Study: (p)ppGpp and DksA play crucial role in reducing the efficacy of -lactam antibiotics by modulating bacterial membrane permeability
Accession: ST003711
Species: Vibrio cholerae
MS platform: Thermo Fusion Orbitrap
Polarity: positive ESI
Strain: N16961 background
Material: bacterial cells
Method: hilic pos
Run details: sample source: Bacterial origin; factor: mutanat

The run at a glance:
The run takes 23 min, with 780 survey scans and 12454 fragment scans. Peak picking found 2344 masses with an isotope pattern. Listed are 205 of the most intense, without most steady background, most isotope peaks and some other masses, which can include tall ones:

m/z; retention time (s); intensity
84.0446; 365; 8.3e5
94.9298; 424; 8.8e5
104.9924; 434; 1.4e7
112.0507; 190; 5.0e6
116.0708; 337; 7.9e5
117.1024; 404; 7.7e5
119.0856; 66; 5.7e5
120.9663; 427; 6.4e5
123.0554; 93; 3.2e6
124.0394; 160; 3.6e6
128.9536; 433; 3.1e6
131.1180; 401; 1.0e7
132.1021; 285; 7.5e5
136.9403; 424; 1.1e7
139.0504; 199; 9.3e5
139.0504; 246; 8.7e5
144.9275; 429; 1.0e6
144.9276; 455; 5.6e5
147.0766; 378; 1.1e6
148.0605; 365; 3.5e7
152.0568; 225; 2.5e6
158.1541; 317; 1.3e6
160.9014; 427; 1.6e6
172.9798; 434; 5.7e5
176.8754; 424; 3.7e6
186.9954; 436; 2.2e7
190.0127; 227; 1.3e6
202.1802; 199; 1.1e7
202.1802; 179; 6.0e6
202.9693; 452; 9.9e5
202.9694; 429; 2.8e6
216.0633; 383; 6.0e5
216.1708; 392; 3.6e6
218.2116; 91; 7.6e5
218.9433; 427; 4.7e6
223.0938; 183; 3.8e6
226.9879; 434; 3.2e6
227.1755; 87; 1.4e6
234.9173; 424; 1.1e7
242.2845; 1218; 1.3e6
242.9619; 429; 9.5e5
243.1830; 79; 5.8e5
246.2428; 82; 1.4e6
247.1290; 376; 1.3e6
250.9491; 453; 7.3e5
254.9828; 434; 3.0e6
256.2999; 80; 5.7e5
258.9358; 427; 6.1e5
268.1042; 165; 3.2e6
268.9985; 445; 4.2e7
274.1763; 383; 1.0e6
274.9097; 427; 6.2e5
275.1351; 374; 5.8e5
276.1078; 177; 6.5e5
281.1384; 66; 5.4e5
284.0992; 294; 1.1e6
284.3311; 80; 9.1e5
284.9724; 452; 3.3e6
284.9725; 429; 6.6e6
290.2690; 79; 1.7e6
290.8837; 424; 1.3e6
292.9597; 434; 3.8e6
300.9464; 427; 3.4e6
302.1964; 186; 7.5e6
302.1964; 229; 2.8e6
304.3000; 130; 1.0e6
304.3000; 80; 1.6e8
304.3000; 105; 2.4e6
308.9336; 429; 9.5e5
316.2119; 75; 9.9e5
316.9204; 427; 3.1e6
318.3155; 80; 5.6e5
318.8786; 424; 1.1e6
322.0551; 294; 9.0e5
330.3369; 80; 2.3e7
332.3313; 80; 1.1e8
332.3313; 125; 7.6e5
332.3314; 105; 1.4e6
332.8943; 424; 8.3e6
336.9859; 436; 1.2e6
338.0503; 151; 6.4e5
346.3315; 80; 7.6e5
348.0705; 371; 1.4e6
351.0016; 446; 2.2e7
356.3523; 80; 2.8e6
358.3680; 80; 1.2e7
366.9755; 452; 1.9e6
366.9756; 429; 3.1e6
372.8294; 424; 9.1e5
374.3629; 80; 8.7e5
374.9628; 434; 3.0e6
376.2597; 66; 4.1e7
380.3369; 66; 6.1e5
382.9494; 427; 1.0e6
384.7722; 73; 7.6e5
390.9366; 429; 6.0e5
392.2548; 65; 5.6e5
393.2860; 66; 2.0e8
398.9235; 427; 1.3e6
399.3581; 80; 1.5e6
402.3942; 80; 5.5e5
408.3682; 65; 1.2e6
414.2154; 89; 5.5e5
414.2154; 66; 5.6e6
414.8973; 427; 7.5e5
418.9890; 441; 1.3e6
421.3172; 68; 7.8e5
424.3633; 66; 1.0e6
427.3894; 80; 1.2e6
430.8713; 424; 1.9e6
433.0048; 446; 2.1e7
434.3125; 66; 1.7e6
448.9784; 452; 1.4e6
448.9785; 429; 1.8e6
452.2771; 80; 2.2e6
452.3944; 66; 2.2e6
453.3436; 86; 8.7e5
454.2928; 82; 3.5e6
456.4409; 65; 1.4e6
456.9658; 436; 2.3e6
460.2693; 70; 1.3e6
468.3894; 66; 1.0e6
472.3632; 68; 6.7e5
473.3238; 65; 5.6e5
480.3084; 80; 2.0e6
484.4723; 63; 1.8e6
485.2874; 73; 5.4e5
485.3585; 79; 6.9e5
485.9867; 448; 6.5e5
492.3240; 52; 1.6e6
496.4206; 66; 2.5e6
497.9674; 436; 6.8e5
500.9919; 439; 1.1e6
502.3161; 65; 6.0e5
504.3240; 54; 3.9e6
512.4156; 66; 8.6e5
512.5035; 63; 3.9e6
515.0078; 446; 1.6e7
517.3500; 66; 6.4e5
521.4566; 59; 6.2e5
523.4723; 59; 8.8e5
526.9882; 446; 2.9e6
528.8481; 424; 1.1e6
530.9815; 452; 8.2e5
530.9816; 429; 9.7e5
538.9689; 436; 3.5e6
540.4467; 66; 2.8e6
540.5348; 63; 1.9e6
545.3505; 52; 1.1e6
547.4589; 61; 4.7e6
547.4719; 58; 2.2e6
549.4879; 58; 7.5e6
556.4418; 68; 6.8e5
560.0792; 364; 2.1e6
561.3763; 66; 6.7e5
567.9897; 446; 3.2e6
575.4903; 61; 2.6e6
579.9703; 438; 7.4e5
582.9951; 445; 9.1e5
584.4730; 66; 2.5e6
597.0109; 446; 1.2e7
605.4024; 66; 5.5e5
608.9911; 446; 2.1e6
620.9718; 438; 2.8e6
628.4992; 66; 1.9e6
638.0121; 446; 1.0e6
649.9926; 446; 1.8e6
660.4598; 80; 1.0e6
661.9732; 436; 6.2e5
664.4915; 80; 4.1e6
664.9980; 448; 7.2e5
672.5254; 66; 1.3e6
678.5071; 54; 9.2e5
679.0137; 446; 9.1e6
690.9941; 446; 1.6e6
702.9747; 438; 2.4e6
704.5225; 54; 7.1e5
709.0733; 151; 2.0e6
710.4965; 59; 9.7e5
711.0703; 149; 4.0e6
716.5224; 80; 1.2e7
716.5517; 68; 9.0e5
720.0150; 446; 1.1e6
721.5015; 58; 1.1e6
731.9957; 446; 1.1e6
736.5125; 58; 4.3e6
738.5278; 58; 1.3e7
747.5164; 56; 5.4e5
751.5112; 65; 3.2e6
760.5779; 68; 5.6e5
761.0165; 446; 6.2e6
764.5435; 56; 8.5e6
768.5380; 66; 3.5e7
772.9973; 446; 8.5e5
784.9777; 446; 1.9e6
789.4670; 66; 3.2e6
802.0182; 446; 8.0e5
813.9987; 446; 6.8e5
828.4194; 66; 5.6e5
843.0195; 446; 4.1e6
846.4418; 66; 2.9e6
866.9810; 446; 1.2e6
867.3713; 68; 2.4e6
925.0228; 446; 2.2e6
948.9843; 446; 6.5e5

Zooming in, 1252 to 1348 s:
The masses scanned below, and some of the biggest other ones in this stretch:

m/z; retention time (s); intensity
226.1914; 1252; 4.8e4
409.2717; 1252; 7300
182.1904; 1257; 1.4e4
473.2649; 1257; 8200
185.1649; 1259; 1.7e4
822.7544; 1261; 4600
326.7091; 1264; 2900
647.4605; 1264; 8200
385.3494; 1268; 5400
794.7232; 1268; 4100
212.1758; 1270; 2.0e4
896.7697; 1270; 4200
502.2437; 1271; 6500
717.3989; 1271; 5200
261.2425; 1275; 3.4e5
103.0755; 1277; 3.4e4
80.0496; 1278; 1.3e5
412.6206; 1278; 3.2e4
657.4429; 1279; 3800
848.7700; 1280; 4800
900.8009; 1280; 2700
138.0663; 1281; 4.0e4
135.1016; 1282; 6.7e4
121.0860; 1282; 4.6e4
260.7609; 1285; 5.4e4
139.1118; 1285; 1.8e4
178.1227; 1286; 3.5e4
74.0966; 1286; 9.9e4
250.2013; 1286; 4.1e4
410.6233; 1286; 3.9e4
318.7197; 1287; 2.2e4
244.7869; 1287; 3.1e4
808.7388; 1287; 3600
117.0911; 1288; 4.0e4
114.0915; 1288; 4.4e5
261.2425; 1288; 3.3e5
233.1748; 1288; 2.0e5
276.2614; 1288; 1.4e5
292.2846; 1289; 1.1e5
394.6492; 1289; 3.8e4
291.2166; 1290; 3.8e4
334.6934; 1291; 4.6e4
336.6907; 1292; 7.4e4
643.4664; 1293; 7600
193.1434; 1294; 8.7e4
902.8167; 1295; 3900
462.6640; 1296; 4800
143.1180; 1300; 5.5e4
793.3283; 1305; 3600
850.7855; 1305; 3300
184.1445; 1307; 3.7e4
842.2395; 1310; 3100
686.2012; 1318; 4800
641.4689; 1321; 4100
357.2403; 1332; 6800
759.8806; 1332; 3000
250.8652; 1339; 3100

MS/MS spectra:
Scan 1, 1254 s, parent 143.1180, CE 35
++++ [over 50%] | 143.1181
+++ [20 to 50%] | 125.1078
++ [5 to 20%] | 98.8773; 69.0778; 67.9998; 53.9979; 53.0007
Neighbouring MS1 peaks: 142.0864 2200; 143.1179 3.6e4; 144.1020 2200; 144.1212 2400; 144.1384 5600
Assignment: Composition C7H15N2O+; not identified further.

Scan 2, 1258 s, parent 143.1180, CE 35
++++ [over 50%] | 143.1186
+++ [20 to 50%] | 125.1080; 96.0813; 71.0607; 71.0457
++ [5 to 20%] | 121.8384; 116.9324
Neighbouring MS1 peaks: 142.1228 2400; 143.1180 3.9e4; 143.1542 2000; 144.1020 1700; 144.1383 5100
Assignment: Tentative composition C7H15N2O+. Estimated probability 0.84.
Assigned peaks: 71.0607: C3H7N2+ loss of C4H8O | 96.0813: C6H10N+ loss of CH5NO | 125.1080: C7H13N2+ loss of H2O | 143.1186: C7H15N2O+ (precursor)
Ranked candidates for C7H14N2O [M+H]+: OC1CNC2CNCC2C1 (in silico) (0.12) | 1,2-diazabicyclo[3.3.1]nonan-9-ol, OC1C2CCCN1NCC2 (0.04) | something else (0.84)

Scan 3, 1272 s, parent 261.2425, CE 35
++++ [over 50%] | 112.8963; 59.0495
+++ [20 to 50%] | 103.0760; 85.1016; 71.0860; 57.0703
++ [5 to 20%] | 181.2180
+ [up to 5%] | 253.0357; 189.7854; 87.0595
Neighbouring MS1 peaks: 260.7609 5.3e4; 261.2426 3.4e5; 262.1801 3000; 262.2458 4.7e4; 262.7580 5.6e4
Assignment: Likely formula C15H32O3 ([M+H]+, ion C15H33O3+). Estimated probability 0.96.
Assigned peaks: 57.0703: C4H9+ | 59.0495: C3H7O+ | 71.0860: C5H11+ loss of C10H22O3 | 85.1016: C6H13+ loss of C9H20O3 | 103.0760: C5H11O2+ loss of C10H22O
Ranked candidates for C15H32O3 [M+H]+: 1-[2-(2-methoxyethoxy)ethoxy]decane, CCCCCCCCCCOCCOCCOC (0.45) | something else (0.55)

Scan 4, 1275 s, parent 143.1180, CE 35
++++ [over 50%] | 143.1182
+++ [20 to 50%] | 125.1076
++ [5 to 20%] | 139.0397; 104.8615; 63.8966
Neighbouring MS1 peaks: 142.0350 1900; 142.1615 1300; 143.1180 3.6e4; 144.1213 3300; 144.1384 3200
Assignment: Composition C7H15N2O+; not identified further.

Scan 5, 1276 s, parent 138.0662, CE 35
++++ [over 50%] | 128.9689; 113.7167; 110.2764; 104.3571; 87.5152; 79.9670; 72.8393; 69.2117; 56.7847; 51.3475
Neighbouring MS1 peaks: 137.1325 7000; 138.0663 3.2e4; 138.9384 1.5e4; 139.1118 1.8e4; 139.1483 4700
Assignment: Composition C6H8N3O+; not identified further. This scan alone may not settle the call. Much of the strong signal is not assigned to this ion.

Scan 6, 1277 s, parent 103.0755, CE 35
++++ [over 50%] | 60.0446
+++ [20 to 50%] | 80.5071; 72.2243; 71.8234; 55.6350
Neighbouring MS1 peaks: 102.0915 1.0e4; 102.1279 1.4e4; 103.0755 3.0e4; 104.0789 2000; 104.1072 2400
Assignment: Composition C5H11O2+; not identified further. This scan alone may not settle the call. Much of the strong signal is not assigned to this ion.

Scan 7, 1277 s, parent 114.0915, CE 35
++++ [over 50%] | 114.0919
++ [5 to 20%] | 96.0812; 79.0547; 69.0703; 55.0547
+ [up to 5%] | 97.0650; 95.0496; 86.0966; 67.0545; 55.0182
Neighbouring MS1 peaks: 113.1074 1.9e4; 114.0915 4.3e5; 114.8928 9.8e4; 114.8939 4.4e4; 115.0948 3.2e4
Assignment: Composition C6H12NO+; not identified further. Estimated probability 1.00.
Assigned peaks: 55.0182: C3H3O+ loss of C3H9N | 55.0547: C4H7+ loss of C2H5NO | 67.0545: C5H7+ loss of CH5NO | 69.0703: C5H9+ loss of CH3NO | 79.0547: C6H7+ loss of H2O + NH3 | 86.0966: C5H12N+ loss of CO | 96.0812: C6H10N+ loss of H2O | 97.0650: C6H9O+ loss of NH3 | 114.0919: C6H12NO+ (precursor)

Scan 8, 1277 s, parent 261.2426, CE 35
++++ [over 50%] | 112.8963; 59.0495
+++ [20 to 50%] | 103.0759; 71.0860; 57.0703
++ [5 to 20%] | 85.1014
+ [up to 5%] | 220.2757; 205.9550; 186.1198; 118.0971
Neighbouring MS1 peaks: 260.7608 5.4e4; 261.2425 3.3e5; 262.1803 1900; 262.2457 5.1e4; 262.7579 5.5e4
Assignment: Likely formula C15H32O3 ([M+H]+, ion C15H33O3+). Estimated probability 0.96. Likely class: Organooxygen compounds.
Assigned peaks: 57.0703: C4H9+ | 59.0495: C3H7O+ | 71.0860: C5H11+ loss of C10H22O3 | 85.1014: C6H13+ loss of C9H20O3 | 103.0759: C5H11O2+ loss of C10H22O
Ranked candidates for C15H32O3 [M+H]+: 1-[2-(2-methoxyethoxy)ethoxy]decane, CCCCCCCCCCOCCOCCOC (0.45) | something else (0.55)

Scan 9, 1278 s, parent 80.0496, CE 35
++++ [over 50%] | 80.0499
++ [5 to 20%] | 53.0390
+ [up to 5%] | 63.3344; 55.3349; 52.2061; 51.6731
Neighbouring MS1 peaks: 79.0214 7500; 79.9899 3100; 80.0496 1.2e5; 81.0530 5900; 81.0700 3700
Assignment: Composition C5H6N+; not identified further. This scan alone may not settle the call. Estimated probability 0.98.
Assigned peaks: 53.0390: C4H5+ loss of HCN | 80.0499: C5H6N+ (precursor)

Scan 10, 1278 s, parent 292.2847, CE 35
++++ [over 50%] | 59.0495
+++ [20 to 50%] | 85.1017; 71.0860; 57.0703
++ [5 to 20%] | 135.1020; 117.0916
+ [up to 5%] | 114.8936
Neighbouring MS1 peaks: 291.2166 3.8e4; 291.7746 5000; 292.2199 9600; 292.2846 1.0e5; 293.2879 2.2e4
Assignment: Likely formula C16H34O3 ([M+NH4]+, ion C16H38NO3+). Estimated probability 0.95.
Assigned peaks: 57.0703: C4H9+ | 59.0495: C3H7O+ | 71.0860: C5H11+ | 85.1017: C6H13+ | 117.0916: C6H13O2+ | 135.1020: C6H15O3+ loss of C10H23N

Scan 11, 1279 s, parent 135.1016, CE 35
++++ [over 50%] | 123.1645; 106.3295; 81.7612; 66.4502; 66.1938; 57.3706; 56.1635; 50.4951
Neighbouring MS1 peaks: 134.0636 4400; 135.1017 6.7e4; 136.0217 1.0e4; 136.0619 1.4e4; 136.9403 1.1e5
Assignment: Composition C6H15O3+; not identified further. This scan alone may not settle the call. Much of the strong signal is not assigned to this ion.

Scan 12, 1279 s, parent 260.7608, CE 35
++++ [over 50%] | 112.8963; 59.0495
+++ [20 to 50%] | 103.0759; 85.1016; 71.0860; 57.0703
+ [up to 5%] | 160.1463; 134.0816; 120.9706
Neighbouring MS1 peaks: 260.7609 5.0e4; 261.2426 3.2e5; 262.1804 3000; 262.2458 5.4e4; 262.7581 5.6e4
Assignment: No confident formula. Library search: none. The spectrum may be mixed.

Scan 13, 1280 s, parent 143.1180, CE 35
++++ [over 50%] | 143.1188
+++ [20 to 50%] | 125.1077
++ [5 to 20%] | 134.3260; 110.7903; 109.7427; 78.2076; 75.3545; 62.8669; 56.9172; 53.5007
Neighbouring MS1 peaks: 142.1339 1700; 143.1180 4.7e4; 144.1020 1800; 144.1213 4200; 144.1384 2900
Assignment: Composition C7H15N2O+; not identified further. This scan alone may not settle the call.

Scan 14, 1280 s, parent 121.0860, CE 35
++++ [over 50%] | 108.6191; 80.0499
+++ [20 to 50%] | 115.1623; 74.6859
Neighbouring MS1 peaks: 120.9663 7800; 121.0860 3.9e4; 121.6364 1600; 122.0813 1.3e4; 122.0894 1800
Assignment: Composition C5H13O3+; not identified further. This scan alone may not settle the call. Much of the strong signal is not assigned to this ion.

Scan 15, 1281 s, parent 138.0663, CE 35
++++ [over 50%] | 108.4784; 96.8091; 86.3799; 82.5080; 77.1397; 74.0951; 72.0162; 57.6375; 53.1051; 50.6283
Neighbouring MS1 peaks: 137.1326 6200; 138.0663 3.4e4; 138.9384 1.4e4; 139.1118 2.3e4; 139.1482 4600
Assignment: Composition C6H8N3O+; not identified further. This scan alone may not settle the call. Much of the strong signal is not assigned to this ion.

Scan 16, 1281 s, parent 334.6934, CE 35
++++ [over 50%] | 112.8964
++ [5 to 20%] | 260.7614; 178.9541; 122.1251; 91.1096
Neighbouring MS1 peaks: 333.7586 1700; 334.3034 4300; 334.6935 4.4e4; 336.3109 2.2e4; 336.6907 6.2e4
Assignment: Reads as inorganic or metal-containing ion. Estimated probability 0.65.

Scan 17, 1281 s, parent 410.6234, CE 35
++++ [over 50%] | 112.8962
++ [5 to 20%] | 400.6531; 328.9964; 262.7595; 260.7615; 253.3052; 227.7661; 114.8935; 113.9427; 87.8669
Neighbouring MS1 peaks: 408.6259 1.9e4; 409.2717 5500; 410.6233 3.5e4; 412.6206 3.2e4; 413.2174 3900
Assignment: Reads as inorganic or metal-containing ion. This scan alone may not settle the call. Estimated probability 0.78.

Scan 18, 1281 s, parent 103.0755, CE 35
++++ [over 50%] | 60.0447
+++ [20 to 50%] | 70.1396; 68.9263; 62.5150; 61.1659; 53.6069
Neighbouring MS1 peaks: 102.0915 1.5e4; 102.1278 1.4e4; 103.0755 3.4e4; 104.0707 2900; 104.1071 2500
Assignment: Composition C5H11O2+; not identified further. This scan alone may not settle the call. Much of the strong signal is not assigned to this ion.

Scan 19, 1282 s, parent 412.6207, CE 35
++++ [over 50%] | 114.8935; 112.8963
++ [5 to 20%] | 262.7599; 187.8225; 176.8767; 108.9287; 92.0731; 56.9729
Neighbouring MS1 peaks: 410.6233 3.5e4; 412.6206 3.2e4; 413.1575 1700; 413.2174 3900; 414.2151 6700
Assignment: Reads as inorganic or metal-containing ion. This scan alone may not settle the call. Estimated probability 0.78.

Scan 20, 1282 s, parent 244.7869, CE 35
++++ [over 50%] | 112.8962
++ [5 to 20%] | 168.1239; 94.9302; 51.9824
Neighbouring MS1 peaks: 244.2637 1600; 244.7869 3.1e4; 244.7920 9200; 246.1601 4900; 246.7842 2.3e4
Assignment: Reads as inorganic or metal-containing ion. This scan alone may not settle the call. Estimated probability 0.78.

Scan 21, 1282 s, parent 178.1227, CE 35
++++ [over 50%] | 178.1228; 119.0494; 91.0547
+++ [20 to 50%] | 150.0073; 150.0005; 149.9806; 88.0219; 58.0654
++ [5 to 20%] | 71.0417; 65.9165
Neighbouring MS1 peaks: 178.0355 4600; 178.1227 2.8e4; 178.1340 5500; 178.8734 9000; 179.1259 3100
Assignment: Composition C11H16NO+; not identified further. Estimated probability 1.00.
Assigned peaks: 58.0654: C3H8N+ loss of C8H8O | 91.0547: C7H7+ loss of C4H9NO | 119.0494: C8H7O+ loss of C3H9N | 178.1228: C11H16NO+ (precursor)
Ranked candidates for C11H16NO [M]+: trimethyl(phenacyl)azanium, C[N+](C)(C)CC(=O)c1ccccc1 (0.52) | something else (0.48)

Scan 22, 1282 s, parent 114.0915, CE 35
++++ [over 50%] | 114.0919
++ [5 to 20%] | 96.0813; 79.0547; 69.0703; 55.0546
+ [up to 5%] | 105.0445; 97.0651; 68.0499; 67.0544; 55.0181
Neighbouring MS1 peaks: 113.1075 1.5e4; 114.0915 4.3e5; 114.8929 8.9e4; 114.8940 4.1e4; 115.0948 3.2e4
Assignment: Composition C6H12NO+; not identified further. Estimated probability 1.00.
Assigned peaks: 55.0181: C3H3O+ loss of C3H9N | 55.0546: C4H7+ loss of C2H5NO | 67.0544: C5H7+ loss of CH5NO | 68.0499: C4H6N+ loss of C2H6O | 69.0703: C5H9+ loss of CH3NO | 79.0547: C6H7+ loss of H2O + NH3 | 96.0813: C6H10N+ loss of H2O | 97.0651: C6H9O+ loss of NH3 | 114.0919: C6H12NO+ (precursor)

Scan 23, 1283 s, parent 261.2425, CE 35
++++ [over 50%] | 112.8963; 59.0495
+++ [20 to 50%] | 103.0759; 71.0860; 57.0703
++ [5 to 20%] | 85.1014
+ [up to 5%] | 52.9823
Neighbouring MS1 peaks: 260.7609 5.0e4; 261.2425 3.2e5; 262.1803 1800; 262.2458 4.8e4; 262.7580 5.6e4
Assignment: Likely formula C15H32O3 ([M+H]+, ion C15H33O3+). Estimated probability 0.97. Likely class: Organooxygen compounds.
Assigned peaks: 57.0703: C4H9+ | 59.0495: C3H7O+ | 71.0860: C5H11+ loss of C10H22O3 | 85.1014: C6H13+ loss of C9H20O3 | 103.0759: C5H11O2+ loss of C10H22O
Ranked candidates for C15H32O3 [M+H]+: 1-[2-(2-methoxyethoxy)ethoxy]decane, CCCCCCCCCCOCCOCCOC (0.45) | something else (0.55)

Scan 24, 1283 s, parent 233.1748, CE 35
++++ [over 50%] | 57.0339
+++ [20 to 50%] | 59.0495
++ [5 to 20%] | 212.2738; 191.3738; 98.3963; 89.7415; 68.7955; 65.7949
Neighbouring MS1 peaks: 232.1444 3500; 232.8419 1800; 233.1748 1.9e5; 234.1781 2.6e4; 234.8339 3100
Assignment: Composition C12H25O4+; not identified further. Estimated probability 0.99.
Assigned peaks: 57.0339: C3H5O+ loss of C9H20O3 | 59.0495: C3H7O+ loss of C9H18O3

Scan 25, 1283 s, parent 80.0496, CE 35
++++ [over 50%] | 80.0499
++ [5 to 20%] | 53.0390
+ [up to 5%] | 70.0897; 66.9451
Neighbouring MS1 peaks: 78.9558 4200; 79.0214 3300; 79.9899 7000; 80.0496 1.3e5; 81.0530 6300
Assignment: Composition C5H6N+; not identified further. Estimated probability 1.00.
Assigned peaks: 53.0390: C4H5+ loss of HCN | 80.0499: C5H6N+ (precursor)

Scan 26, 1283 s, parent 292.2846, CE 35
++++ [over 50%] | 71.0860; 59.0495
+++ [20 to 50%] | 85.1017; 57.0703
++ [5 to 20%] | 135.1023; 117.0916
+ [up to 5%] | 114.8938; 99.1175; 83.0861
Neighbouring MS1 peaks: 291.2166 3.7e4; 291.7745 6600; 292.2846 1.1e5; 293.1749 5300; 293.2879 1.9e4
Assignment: Likely formula C16H34O3 ([M+NH4]+, ion C16H38NO3+). Estimated probability 0.95.
Assigned peaks: 57.0703: C4H9+ | 59.0495: C3H7O+ | 71.0860: C5H11+ | 85.1017: C6H13+ | 99.1175: C7H15+ | 117.0916: C6H13O2+ | 135.1023: C6H15O3+ loss of C10H23N

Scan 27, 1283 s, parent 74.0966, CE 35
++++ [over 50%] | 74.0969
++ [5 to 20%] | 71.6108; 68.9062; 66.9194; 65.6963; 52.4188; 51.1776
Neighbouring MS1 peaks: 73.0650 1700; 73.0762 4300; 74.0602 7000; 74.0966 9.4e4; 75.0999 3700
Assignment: Tentative composition C4H12N+. This scan alone may not settle the call.

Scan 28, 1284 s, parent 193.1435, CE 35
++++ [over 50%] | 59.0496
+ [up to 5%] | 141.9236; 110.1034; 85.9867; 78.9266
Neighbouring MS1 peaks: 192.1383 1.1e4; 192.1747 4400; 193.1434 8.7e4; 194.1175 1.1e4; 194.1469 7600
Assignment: Composition C9H21O4+; not identified further. Estimated probability 0.96.
Assigned peaks: 59.0496: C3H7O+ loss of C6H14O3

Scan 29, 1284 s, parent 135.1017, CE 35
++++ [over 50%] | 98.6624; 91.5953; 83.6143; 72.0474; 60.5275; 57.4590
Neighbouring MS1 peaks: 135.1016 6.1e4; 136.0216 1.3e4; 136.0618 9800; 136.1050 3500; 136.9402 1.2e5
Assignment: Tentative composition C6H15O3+. Another ion of the same compound would help confirm this. Much of the strong signal is not assigned to this ion.

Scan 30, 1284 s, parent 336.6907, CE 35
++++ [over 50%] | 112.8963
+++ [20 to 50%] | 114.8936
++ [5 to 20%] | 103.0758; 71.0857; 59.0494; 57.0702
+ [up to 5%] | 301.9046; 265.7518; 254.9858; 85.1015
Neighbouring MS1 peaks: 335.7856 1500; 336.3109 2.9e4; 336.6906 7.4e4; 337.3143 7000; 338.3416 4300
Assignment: Reads as inorganic or metal-containing ion. Estimated probability 0.80.

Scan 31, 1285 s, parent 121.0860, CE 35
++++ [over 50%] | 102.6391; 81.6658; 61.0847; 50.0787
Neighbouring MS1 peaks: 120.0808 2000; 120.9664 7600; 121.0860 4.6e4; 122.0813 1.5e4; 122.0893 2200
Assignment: Tentative composition C5H13O3+. This scan alone may not settle the call. Much of the strong signal is not assigned to this ion.

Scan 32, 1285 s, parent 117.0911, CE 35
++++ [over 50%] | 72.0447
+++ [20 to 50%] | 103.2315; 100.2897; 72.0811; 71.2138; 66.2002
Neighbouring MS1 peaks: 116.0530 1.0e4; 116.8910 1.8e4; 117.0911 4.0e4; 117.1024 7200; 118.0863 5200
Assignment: Tentative composition C6H13O2+. Possibly formed in the source. Much of the strong signal is not assigned to this ion.

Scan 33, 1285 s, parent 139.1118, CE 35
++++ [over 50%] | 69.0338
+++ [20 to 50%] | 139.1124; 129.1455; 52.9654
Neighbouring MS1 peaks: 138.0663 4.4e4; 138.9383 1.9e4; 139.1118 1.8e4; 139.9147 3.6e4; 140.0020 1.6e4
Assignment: Composition C9H15O+; not identified further. Estimated probability 1.00.
Assigned peaks: 69.0338: C4H5O+ loss of C5H10 | 139.1124: C9H15O+ (precursor)
Ranked candidates for C9H14O [M+H]+: Isophorone, CC1=CC(=O)CC(C)(C)C1 (0.34) | something else (0.66)

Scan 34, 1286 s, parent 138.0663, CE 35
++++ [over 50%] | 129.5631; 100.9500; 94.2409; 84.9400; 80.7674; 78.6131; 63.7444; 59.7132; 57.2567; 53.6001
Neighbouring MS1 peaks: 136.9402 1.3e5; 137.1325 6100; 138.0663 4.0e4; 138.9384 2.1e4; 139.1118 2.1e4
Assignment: Composition C6H8N3O+; not identified further. This scan alone may not settle the call. Much of the strong signal is not assigned to this ion.

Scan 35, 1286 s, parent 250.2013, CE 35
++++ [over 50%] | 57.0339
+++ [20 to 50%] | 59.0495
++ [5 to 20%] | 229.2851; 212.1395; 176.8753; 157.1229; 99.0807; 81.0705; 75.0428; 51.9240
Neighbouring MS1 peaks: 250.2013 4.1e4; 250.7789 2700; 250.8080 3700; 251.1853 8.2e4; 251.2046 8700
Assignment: Tentative composition C12H28NO4+. Estimated probability 0.67.
Assigned peaks: 57.0339: C3H5O+ | 59.0495: C3H7O+ loss of C9H21NO3 | 81.0705: C6H9+ | 99.0807: C6H11O+ | 157.1229: C9H17O2+
Ranked candidates for C12H24O4 [M+NH4]+: C=CCOCC(C)OCC(C)OCC(C)O (0.31) | 2-[2-(2-prop-2-enoxypropoxy)propoxy]propan-1-ol, C=CCOC(C)COC(C)COC(C)CO (0.05) | something else (0.64)

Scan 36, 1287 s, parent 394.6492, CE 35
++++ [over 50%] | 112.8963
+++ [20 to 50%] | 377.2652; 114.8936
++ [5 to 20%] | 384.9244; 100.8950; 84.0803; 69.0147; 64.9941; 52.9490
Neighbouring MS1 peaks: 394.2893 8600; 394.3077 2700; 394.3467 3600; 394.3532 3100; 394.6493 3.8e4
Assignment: Reads as inorganic or metal-containing ion. This scan alone may not settle the call. Estimated probability 0.78.

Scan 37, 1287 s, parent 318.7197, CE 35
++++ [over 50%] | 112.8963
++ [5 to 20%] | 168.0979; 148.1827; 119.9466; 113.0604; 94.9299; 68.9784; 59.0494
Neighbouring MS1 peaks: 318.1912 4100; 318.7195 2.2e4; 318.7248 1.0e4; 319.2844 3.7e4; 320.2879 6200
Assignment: Reads as inorganic or metal-containing ion. Estimated probability 0.80. The spectrum may be mixed.

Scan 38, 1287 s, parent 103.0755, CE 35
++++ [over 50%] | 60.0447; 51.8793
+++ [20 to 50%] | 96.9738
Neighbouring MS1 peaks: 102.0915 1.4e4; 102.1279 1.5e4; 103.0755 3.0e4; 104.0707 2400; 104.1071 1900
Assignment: Tentative composition C5H11O2+. Much of the strong signal is not assigned to this ion.

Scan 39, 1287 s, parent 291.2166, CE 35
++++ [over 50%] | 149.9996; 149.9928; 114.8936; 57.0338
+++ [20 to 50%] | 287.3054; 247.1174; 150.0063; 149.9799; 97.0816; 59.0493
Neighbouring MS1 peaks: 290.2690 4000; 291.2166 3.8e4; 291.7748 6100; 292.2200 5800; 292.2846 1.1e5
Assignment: Tentative composition C15H31O5+. Much of the strong signal is not assigned to this ion.

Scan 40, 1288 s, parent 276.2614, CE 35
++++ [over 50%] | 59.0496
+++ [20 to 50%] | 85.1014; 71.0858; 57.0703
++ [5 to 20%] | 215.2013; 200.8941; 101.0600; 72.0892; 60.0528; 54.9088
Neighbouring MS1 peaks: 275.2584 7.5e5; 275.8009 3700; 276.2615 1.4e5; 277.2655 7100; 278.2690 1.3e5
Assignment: Likely formula C16H34O3 ([M+H]+, ion C16H35O3+). What was isolated is the M+1 isotope of that ion. Estimated probability 0.89.

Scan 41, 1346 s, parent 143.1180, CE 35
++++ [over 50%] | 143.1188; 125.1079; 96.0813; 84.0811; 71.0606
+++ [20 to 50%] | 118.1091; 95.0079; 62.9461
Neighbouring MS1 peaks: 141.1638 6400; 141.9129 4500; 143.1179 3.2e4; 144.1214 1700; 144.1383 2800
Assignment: Likely formula C7H14N2O ([M+H]+, ion C7H15N2O+). Estimated probability 0.83.
Assigned peaks: 71.0606: C3H7N2+ loss of C4H8O | 84.0811: C5H10N+ loss of C2H5NO | 96.0813: C6H10N+ loss of CH5NO | 125.1079: C7H13N2+ loss of H2O | 143.1188: C7H15N2O+ (precursor)

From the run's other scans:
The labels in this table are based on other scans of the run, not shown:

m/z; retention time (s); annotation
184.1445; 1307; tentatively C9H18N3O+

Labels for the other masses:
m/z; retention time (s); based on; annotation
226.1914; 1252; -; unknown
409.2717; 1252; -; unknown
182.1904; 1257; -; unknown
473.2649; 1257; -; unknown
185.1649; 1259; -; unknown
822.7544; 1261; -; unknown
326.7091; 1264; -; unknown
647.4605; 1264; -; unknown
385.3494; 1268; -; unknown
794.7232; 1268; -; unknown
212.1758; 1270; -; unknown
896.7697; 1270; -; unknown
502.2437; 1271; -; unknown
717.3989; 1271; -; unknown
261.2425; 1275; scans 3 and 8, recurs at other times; probably C15H32O3 [M+H]+ (perhaps background, or a peak's tail)
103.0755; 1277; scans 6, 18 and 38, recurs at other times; probably C5H11O2+ (the spectrum may be mixed) (perhaps background, or a peak's tail)
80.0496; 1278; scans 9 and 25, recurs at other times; probably C5H6N+ (perhaps background, or a peak's tail)
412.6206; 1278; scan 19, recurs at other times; probably an inorganic or metal-containing ion (perhaps background, or a peak's tail)
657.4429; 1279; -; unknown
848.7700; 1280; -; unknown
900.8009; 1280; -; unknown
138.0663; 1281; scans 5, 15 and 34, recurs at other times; probably C6H8N3O+ (the spectrum may be mixed) (perhaps background, or a peak's tail)
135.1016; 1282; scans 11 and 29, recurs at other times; probably C6H15O3+ (the spectrum may be mixed) (perhaps background, or a peak's tail)
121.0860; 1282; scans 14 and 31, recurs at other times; probably C5H13O3+ (the spectrum may be mixed) (perhaps background, or a peak's tail)
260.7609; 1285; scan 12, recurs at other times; unknown (perhaps background, or a peak's tail)
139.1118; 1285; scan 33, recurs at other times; C9H15O+ (perhaps background, or a peak's tail)
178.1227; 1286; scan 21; C11H16NO+
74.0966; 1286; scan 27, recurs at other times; tentatively C4H12N+ (perhaps background, or a peak's tail)
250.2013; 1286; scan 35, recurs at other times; tentatively C12H28NO4+ (perhaps background, or a peak's tail)
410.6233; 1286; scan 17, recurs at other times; probably an inorganic or metal-containing ion (perhaps background, or a peak's tail)
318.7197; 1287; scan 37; probably an inorganic or metal-containing ion
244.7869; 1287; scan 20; probably an inorganic or metal-containing ion
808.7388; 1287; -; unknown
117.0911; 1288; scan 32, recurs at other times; tentatively C6H13O2+ (the spectrum may be mixed) (perhaps background, or a peak's tail)
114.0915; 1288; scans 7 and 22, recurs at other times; C6H12NO+ (perhaps background, or a peak's tail)
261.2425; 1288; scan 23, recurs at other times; probably C15H32O3 [M+H]+ (perhaps background, or a peak's tail)
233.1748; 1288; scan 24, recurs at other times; C12H25O4+ (perhaps background, or a peak's tail)
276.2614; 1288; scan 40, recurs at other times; perhaps an isotope peak of C16H35O3+ (perhaps background, or a peak's tail)
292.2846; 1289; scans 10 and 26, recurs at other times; probably C16H34O3 [M+NH4]+ (perhaps background, or a peak's tail)
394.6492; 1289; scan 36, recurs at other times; probably an inorganic or metal-containing ion (perhaps background, or a peak's tail)
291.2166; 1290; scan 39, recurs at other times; tentatively C15H31O5+ (the spectrum may be mixed) (perhaps background, or a peak's tail)
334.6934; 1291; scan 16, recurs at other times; probably an inorganic or metal-containing ion (perhaps background, or a peak's tail)
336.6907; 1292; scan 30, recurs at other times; probably an inorganic or metal-containing ion (perhaps background, or a peak's tail)
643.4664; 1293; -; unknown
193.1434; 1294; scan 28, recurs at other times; C9H21O4+ (perhaps background, or a peak's tail)
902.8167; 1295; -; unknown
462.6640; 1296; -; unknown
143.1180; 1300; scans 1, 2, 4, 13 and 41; probably C7H14N2O [M+H]+
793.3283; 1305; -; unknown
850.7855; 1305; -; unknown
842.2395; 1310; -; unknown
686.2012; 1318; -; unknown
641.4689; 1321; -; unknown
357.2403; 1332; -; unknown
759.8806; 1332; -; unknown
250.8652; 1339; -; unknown